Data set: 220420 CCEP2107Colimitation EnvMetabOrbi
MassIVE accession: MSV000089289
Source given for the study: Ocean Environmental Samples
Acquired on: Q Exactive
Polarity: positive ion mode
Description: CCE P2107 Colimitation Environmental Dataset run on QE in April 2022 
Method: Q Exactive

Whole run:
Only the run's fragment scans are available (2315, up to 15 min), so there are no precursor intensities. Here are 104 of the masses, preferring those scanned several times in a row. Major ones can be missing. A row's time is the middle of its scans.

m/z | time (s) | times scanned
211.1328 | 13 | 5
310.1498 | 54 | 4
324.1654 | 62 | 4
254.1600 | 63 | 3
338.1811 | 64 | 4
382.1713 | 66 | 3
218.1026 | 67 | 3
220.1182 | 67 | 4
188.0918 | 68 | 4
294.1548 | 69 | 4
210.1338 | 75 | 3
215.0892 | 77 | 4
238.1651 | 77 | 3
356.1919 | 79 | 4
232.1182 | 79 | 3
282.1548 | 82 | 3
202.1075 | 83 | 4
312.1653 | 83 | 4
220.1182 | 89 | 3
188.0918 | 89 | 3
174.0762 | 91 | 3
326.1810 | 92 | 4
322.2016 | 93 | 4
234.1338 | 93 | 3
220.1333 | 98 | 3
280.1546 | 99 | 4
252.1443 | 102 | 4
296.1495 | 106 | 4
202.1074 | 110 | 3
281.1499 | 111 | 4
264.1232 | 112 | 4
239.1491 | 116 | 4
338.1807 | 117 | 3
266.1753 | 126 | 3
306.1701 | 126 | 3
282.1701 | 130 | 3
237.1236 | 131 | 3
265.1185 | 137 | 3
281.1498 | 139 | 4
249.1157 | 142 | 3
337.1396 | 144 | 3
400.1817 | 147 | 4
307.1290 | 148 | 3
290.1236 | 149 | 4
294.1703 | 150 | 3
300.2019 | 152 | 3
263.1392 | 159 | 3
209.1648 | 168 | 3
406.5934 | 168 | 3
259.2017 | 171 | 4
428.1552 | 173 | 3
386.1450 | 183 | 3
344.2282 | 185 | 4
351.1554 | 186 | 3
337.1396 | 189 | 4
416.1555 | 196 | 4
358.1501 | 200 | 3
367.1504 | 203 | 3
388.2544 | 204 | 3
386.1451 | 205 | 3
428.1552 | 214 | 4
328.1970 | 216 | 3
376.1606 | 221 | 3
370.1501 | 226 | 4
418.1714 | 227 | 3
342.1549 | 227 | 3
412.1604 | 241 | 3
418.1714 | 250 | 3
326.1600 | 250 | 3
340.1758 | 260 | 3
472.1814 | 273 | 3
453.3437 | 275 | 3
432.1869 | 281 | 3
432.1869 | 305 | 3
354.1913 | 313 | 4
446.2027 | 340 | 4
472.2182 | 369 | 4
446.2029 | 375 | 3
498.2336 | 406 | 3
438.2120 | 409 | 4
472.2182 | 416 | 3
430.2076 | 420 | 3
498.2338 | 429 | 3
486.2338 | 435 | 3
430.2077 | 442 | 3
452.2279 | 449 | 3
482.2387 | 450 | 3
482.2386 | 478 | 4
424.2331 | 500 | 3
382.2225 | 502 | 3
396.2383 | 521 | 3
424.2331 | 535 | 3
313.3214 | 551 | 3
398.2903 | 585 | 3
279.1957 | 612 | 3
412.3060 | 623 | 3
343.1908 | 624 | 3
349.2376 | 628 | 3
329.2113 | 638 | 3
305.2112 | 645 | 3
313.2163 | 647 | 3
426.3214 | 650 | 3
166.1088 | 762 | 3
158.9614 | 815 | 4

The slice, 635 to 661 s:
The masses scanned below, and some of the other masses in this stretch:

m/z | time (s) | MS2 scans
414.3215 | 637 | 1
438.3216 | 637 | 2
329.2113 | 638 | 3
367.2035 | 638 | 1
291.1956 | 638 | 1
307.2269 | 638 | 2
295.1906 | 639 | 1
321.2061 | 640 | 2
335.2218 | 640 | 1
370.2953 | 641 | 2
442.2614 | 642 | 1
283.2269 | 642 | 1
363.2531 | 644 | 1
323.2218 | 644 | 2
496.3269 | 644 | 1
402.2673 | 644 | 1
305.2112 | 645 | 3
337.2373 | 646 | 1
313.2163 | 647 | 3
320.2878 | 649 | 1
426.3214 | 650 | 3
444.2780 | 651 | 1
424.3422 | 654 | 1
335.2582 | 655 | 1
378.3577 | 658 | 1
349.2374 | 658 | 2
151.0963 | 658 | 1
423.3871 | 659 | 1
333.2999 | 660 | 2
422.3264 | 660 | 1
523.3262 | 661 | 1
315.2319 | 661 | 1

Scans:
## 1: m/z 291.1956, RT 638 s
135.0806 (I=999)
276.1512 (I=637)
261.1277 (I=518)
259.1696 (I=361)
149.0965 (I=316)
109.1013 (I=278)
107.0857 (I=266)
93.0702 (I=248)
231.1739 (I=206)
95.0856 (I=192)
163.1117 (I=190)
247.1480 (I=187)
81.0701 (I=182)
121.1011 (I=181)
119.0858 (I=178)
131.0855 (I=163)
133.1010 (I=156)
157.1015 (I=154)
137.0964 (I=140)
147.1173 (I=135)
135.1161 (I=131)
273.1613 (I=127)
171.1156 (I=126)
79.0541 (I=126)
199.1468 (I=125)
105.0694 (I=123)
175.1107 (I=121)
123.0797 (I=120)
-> The ion is C18H27O3+.
Fragment ions: m/z 79.0541 C6H7+; m/z 81.0701 C6H9+; m/z 93.0702 C7H9+; m/z 95.0856 C7H11+; m/z 105.0694 C8H9+; m/z 107.0857 C8H11+; m/z 109.1013 C8H13+; m/z 119.0858 C9H11+; m/z 121.1011 C9H13+; m/z 123.0797 C8H11O+; m/z 131.0855 C10H11+; m/z 133.1010 C10H13+; m/z 135.0806 C9H11O+; m/z 135.1161 C10H15+; m/z 137.0964 C9H13O+; m/z 147.1173 C11H15+; m/z 149.0965 C10H13O+; m/z 157.1015 C12H13+; m/z 163.1117 C11H15O+; m/z 231.1739 C16H23O+ loss of C2H4O2; m/z 259.1696 C17H23O2+ loss of CH4O

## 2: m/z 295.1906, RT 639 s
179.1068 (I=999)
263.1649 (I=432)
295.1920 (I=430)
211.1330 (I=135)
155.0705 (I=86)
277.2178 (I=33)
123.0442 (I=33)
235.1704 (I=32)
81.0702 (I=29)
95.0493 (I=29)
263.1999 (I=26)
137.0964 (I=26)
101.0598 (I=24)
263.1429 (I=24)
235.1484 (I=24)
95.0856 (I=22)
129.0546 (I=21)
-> Ion C17H27O4+, likely [M+H]+ of C17H26O4; structure open.
Fragment ions: m/z 155.0705 C8H11O3+; m/z 179.1068 C11H15O2+; m/z 211.1330 C12H19O3+ loss of C5H8O; m/z 263.1649 C16H23O3+ loss of CH4O; m/z 295.1920 C17H27O4+ precursor

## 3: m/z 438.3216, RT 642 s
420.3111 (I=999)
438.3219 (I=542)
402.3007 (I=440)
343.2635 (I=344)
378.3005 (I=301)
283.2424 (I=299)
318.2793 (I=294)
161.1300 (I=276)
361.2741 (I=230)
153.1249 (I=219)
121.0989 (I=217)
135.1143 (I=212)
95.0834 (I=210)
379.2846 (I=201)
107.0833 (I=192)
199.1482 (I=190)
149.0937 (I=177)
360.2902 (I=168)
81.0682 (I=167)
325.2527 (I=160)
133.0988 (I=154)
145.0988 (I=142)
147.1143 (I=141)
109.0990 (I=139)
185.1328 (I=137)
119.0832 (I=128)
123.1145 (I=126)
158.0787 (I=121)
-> The ion is C25H44NO5+.
Fragment ions: m/z 185.1328 C14H17+; m/z 199.1482 C15H19+; m/z 318.2793 C21H36NO+; m/z 325.2527 C23H33O+; m/z 343.2635 C23H35O2+; m/z 360.2902 C23H38NO2+ loss of C2H6O3; m/z 361.2741 C23H37O3+ loss of C2H7NO2; m/z 378.3005 C23H40NO3+ loss of C2H4O2; m/z 379.2846 C23H39O4+ loss of C2H5NO; m/z 402.3007 C25H40NO3+ loss of 2 H2O; m/z 420.3111 C25H42NO4+ loss of H2O; m/z 438.3219 C25H44NO5+ precursor

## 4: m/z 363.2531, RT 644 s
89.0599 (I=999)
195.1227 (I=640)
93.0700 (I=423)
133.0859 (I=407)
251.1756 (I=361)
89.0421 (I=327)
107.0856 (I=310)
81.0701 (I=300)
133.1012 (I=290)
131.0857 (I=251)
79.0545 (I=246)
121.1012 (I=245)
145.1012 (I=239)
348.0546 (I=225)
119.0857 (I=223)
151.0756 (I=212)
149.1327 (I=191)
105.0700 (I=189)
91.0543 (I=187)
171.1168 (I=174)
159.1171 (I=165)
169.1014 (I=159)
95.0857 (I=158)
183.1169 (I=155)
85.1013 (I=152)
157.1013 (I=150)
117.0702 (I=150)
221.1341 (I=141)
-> Ion C22H35O4+, likely [M+H]+ of C22H34O4; structure open.
Fragment ions: m/z 79.0545 C6H7+; m/z 81.0701 C6H9+; m/z 85.1013 C6H13+; m/z 91.0543 C7H7+; m/z 93.0700 C7H9+; m/z 95.0857 C7H11+; m/z 105.0700 C8H9+; m/z 107.0856 C8H11+; m/z 117.0702 C9H9+; m/z 119.0857 C9H11+; m/z 121.1012 C9H13+; m/z 131.0857 C10H11+; m/z 133.1012 C10H13+; m/z 145.1012 C11H13+; m/z 149.1327 C11H17+; m/z 151.0756 C9H11O2+; m/z 157.1013 C12H13+; m/z 159.1171 C12H15+; m/z 169.1014 C13H13+; m/z 171.1168 C13H15+; m/z 183.1169 C14H15+

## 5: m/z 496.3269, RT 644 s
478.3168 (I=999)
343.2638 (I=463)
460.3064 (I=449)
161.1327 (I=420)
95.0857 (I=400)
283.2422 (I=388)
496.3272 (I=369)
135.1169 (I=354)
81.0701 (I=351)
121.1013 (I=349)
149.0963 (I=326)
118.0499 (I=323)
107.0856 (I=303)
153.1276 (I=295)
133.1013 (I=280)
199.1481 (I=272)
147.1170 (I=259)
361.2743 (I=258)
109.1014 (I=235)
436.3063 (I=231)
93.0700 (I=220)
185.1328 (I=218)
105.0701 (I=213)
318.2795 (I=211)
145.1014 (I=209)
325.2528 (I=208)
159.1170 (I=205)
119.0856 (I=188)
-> The ion is C27H46NO7+.
Fragment ions: m/z 81.0701 C6H9+; m/z 93.0700 C7H9+; m/z 95.0857 C7H11+; m/z 105.0701 C8H9+; m/z 107.0856 C8H11+; m/z 109.1014 C8H13+; m/z 118.0499 C4H8NO3+; m/z 119.0856 C9H11+; m/z 121.1013 C9H13+; m/z 133.1013 C10H13+; m/z 135.1169 C10H15+; m/z 145.1014 C11H13+; m/z 147.1170 C11H15+; m/z 149.0963 C10H13O+; m/z 153.1276 C10H17O+; m/z 159.1170 C12H15+; m/z 161.1327 C12H17+; m/z 185.1328 C14H17+; m/z 199.1481 C15H19+; m/z 283.2422 C21H31+; m/z 318.2795 C21H36NO+; m/z 343.2638 C23H35O2+; m/z 361.2743 C23H37O3+; m/z 436.3063 C25H42NO5+ loss of C2H4O2; m/z 460.3064 C27H42NO5+ loss of 2 H2O; m/z 478.3168 C27H44NO6+ loss of H2O; m/z 496.3272 C27H46NO7+ precursor

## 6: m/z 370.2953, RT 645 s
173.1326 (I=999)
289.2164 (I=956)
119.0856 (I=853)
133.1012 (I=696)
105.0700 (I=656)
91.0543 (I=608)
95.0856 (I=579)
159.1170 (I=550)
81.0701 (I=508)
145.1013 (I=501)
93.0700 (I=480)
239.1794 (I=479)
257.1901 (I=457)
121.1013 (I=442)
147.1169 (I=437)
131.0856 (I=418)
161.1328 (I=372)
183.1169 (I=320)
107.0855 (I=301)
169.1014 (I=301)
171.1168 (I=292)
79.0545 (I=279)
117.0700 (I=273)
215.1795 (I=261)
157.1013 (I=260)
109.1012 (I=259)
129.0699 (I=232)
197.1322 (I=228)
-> Ion C21H40NO4+, likely [M+NH4]+ of C21H36O4; structure open.
Fragment ions: m/z 79.0545 C6H7+; m/z 81.0701 C6H9+; m/z 91.0543 C7H7+; m/z 93.0700 C7H9+; m/z 95.0856 C7H11+; m/z 105.0700 C8H9+; m/z 107.0855 C8H11+; m/z 109.1012 C8H13+; m/z 117.0700 C9H9+; m/z 119.0856 C9H11+; m/z 121.1013 C9H13+; m/z 129.0699 C10H9+; m/z 131.0856 C10H11+; m/z 133.1012 C10H13+; m/z 145.1013 C11H13+; m/z 147.1169 C11H15+; m/z 157.1013 C12H13+; m/z 159.1170 C12H15+; m/z 161.1328 C12H17+; m/z 169.1014 C13H13+; m/z 171.1168 C13H15+; m/z 173.1326 C13H17+; m/z 183.1169 C14H15+; m/z 197.1322 C15H17+; m/z 239.1794 C18H23+; m/z 257.1901 C18H25O+; m/z 289.2164 C19H29O2+

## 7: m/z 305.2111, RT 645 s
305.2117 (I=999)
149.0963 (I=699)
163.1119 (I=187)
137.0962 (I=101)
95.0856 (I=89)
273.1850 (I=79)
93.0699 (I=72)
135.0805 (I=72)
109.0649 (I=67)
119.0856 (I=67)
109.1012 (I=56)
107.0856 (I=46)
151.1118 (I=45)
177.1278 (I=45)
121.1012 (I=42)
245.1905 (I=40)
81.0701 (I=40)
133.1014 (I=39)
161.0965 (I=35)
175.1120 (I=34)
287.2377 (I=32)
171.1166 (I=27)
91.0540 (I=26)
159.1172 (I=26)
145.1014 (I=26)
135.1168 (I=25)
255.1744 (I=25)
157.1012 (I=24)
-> The ion is C19H29O3+.
Fragment ions: m/z 81.0701 C6H9+; m/z 93.0699 C7H9+; m/z 95.0856 C7H11+; m/z 107.0856 C8H11+; m/z 109.0649 C7H9O+; m/z 109.1012 C8H13+; m/z 119.0856 C9H11+; m/z 121.1012 C9H13+; m/z 133.1014 C10H13+; m/z 135.0805 C9H11O+; m/z 137.0962 C9H13O+; m/z 149.0963 C10H13O+; m/z 151.1118 C10H15O+; m/z 161.0965 C11H13O+; m/z 163.1119 C11H15O+; m/z 175.1120 C12H15O+; m/z 177.1278 C12H17O+; m/z 245.1905 C17H25O+ loss of C2H4O2; m/z 273.1850 C18H25O2+ loss of CH4O; m/z 305.2117 C19H29O3+ precursor

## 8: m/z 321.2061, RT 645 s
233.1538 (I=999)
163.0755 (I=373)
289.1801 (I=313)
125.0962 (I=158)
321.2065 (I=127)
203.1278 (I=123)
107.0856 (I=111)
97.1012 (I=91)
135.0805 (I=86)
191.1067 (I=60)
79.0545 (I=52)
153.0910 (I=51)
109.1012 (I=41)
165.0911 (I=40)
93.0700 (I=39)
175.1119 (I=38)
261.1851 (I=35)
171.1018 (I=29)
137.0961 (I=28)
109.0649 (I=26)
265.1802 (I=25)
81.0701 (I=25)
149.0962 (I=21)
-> Ion C19H29O4+, likely [M+H]+ of C19H28O4; structure open.
Fragment ions: m/z 79.0545 C6H7+; m/z 97.1012 C7H13+; m/z 107.0856 C8H11+; m/z 109.1012 C8H13+; m/z 125.0962 C8H13O+; m/z 135.0805 C9H11O+; m/z 153.0910 C9H13O2+; m/z 163.0755 C10H11O2+; m/z 165.0911 C10H13O2+; m/z 191.1067 C12H15O2+; m/z 203.1278 C10H19O4+; m/z 233.1538 C15H21O2+ loss of C4H8O2; m/z 289.1801 C18H25O3+ loss of CH4O; m/z 321.2065 C19H29O4+ precursor

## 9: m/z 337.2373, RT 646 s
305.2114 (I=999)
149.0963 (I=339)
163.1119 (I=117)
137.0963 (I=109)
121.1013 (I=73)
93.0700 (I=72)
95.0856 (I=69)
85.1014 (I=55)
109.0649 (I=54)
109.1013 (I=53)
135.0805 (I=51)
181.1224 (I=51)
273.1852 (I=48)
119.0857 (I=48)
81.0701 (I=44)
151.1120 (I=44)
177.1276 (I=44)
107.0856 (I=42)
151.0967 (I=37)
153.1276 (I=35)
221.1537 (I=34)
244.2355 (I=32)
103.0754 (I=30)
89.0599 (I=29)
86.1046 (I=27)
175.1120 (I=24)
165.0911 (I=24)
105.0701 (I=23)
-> The ion is C20H33O4+.
Fragment ions: m/z 81.0701 C6H9+; m/z 85.1014 C6H13+; m/z 93.0700 C7H9+; m/z 95.0856 C7H11+; m/z 107.0856 C8H11+; m/z 109.0649 C7H9O+; m/z 109.1013 C8H13+; m/z 119.0857 C9H11+; m/z 121.1013 C9H13+; m/z 135.0805 C9H11O+; m/z 137.0963 C9H13O+; m/z 149.0963 C10H13O+; m/z 151.1120 C10H15O+; m/z 163.1119 C11H15O+; m/z 177.1276 C12H17O+; m/z 181.1224 C11H17O2+; m/z 273.1852 C18H25O2+; m/z 305.2114 C19H29O3+ loss of CH4O

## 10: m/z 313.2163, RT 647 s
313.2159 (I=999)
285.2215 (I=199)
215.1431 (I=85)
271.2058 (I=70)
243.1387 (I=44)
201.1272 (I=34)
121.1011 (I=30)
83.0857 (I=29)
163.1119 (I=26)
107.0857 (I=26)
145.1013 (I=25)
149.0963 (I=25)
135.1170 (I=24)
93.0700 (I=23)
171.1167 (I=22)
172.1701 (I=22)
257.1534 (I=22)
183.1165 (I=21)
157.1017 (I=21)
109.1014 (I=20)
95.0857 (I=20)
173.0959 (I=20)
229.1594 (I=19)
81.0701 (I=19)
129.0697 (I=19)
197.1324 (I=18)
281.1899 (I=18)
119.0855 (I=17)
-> The ion is C21H29O2+.
Fragment ions: m/z 81.0701 C6H9+; m/z 83.0857 C6H11+; m/z 93.0700 C7H9+; m/z 95.0857 C7H11+; m/z 107.0857 C8H11+; m/z 109.1014 C8H13+; m/z 119.0855 C9H11+; m/z 121.1011 C9H13+; m/z 129.0697 C10H9+; m/z 135.1170 C10H15+; m/z 145.1013 C11H13+; m/z 149.0963 C10H13O+; m/z 157.1017 C12H13+; m/z 163.1119 C11H15O+; m/z 171.1167 C13H15+; m/z 173.0959 C12H13O+; m/z 183.1165 C14H15+; m/z 197.1324 C15H17+; m/z 201.1272 C14H17O+; m/z 215.1431 C15H19O+ loss of C6H10O; m/z 229.1594 C16H21O+ loss of C5H8O; m/z 243.1387 C16H19O2+ loss of C5H10; m/z 257.1534 C17H21O2+ loss of C4H8; m/z 271.2058 C19H27O+ loss of C2H2O; m/z 281.1899 C20H25O+ loss of CH4O; m/z 285.2215 C20H29O+ loss of CO; m/z 313.2159 C21H29O2+ precursor

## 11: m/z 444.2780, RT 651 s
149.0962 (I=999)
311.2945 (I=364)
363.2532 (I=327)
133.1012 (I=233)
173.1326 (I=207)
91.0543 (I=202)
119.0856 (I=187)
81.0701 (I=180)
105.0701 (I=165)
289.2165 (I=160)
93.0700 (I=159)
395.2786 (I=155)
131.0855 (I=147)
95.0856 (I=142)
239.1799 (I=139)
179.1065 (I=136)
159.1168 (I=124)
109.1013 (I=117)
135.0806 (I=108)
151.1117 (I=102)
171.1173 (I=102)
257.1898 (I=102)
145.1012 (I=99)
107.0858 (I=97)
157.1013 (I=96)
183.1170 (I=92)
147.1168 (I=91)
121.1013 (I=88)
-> Tentative composition C23H42NO5S+. A better scan would help confirm this.
Fragment ions: m/z 81.0701 C6H9+; m/z 91.0543 C7H7+; m/z 93.0700 C7H9+; m/z 95.0856 C7H11+; m/z 105.0701 C8H9+; m/z 107.0858 C8H11+; m/z 109.1013 C8H13+; m/z 119.0856 C9H11+; m/z 121.1013 C9H13+; m/z 131.0855 C10H11+; m/z 133.1012 C10H13+; m/z 135.0806 C9H11O+; m/z 145.1012 C11H13+; m/z 147.1168 C11H15+; m/z 149.0962 C10H13O+; m/z 151.1117 C10H15O+; m/z 157.1013 C12H13+; m/z 159.1168 C12H15+; m/z 171.1173 C13H15+; m/z 173.1326 C13H17+; m/z 179.1065 C11H15O2+; m/z 183.1170 C14H15+; m/z 239.1799 C18H23+; m/z 289.2165 C19H29O2+; m/z 311.2945 C20H39O2+; m/z 363.2532 C22H35O4+; m/z 395.2786 C23H39O5+ loss of H3NS

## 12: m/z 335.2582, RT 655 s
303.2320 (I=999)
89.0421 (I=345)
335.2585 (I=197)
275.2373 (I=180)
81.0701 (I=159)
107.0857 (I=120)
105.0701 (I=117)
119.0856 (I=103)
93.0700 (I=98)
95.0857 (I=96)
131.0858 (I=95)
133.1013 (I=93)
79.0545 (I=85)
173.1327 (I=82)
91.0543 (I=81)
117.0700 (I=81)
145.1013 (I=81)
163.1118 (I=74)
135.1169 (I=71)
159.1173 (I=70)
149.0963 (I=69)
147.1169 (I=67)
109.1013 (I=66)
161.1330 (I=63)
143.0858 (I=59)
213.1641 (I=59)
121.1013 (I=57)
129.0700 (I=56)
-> Ion C21H35O3+, likely [M+H]+ of C21H34O3; structure open.
Fragment ions: m/z 79.0545 C6H7+; m/z 81.0701 C6H9+; m/z 91.0543 C7H7+; m/z 93.0700 C7H9+; m/z 95.0857 C7H11+; m/z 105.0701 C8H9+; m/z 107.0857 C8H11+; m/z 109.1013 C8H13+; m/z 117.0700 C9H9+; m/z 119.0856 C9H11+; m/z 121.1013 C9H13+; m/z 129.0700 C10H9+; m/z 131.0858 C10H11+; m/z 133.1013 C10H13+; m/z 135.1169 C10H15+; m/z 143.0858 C11H11+; m/z 145.1013 C11H13+; m/z 147.1169 C11H15+; m/z 149.0963 C10H13O+; m/z 159.1173 C12H15+; m/z 161.1330 C12H17+; m/z 163.1118 C11H15O+; m/z 173.1327 C13H17+; m/z 275.2373 C19H31O+ loss of C2H4O2; m/z 303.2320 C20H31O2+ loss of CH4O; m/z 335.2585 C21H35O3+ precursor

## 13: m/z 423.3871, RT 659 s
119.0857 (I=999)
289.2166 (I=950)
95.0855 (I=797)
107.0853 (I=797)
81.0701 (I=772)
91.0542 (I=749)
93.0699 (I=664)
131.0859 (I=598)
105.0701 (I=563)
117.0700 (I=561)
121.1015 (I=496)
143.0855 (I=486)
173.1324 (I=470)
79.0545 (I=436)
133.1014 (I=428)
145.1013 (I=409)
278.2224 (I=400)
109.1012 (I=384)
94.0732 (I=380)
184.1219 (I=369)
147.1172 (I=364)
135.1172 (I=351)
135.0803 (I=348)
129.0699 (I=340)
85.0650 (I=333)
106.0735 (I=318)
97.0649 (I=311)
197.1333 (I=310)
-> Tentative composition C23H52NO5+. The selected precursor is its M+1 isotope peak.

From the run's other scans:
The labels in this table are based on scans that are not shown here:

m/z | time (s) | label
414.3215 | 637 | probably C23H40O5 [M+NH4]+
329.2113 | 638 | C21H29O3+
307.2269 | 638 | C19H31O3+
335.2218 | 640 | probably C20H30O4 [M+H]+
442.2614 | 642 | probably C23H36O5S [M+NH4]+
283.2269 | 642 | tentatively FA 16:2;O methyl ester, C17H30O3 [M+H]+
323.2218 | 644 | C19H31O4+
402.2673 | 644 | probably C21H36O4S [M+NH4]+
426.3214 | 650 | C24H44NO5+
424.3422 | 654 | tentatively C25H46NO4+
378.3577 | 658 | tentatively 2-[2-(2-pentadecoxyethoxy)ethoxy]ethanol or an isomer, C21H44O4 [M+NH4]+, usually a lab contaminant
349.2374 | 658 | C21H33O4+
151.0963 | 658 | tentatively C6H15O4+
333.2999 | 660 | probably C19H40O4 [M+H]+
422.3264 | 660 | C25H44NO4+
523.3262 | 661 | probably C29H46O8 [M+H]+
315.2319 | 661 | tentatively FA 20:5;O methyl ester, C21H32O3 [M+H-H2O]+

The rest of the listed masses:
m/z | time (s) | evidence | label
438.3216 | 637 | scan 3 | C25H44NO5+
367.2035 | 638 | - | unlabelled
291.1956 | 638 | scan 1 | C18H27O3+
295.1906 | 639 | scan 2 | probably C17H26O4 [M+H]+
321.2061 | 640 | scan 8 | probably C19H28O4 [M+H]+
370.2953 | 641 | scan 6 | probably C21H36O4 [M+NH4]+
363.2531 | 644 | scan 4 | probably C22H34O4 [M+H]+
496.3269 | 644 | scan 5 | C27H46NO7+
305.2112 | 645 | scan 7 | C19H29O3+
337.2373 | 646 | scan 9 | C20H33O4+
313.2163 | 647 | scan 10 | C21H29O2+
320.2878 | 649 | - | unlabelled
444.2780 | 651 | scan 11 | tentatively C23H42NO5S+
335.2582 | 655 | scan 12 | probably C21H34O3 [M+H]+
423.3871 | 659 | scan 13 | perhaps an isotope peak of C23H52NO5+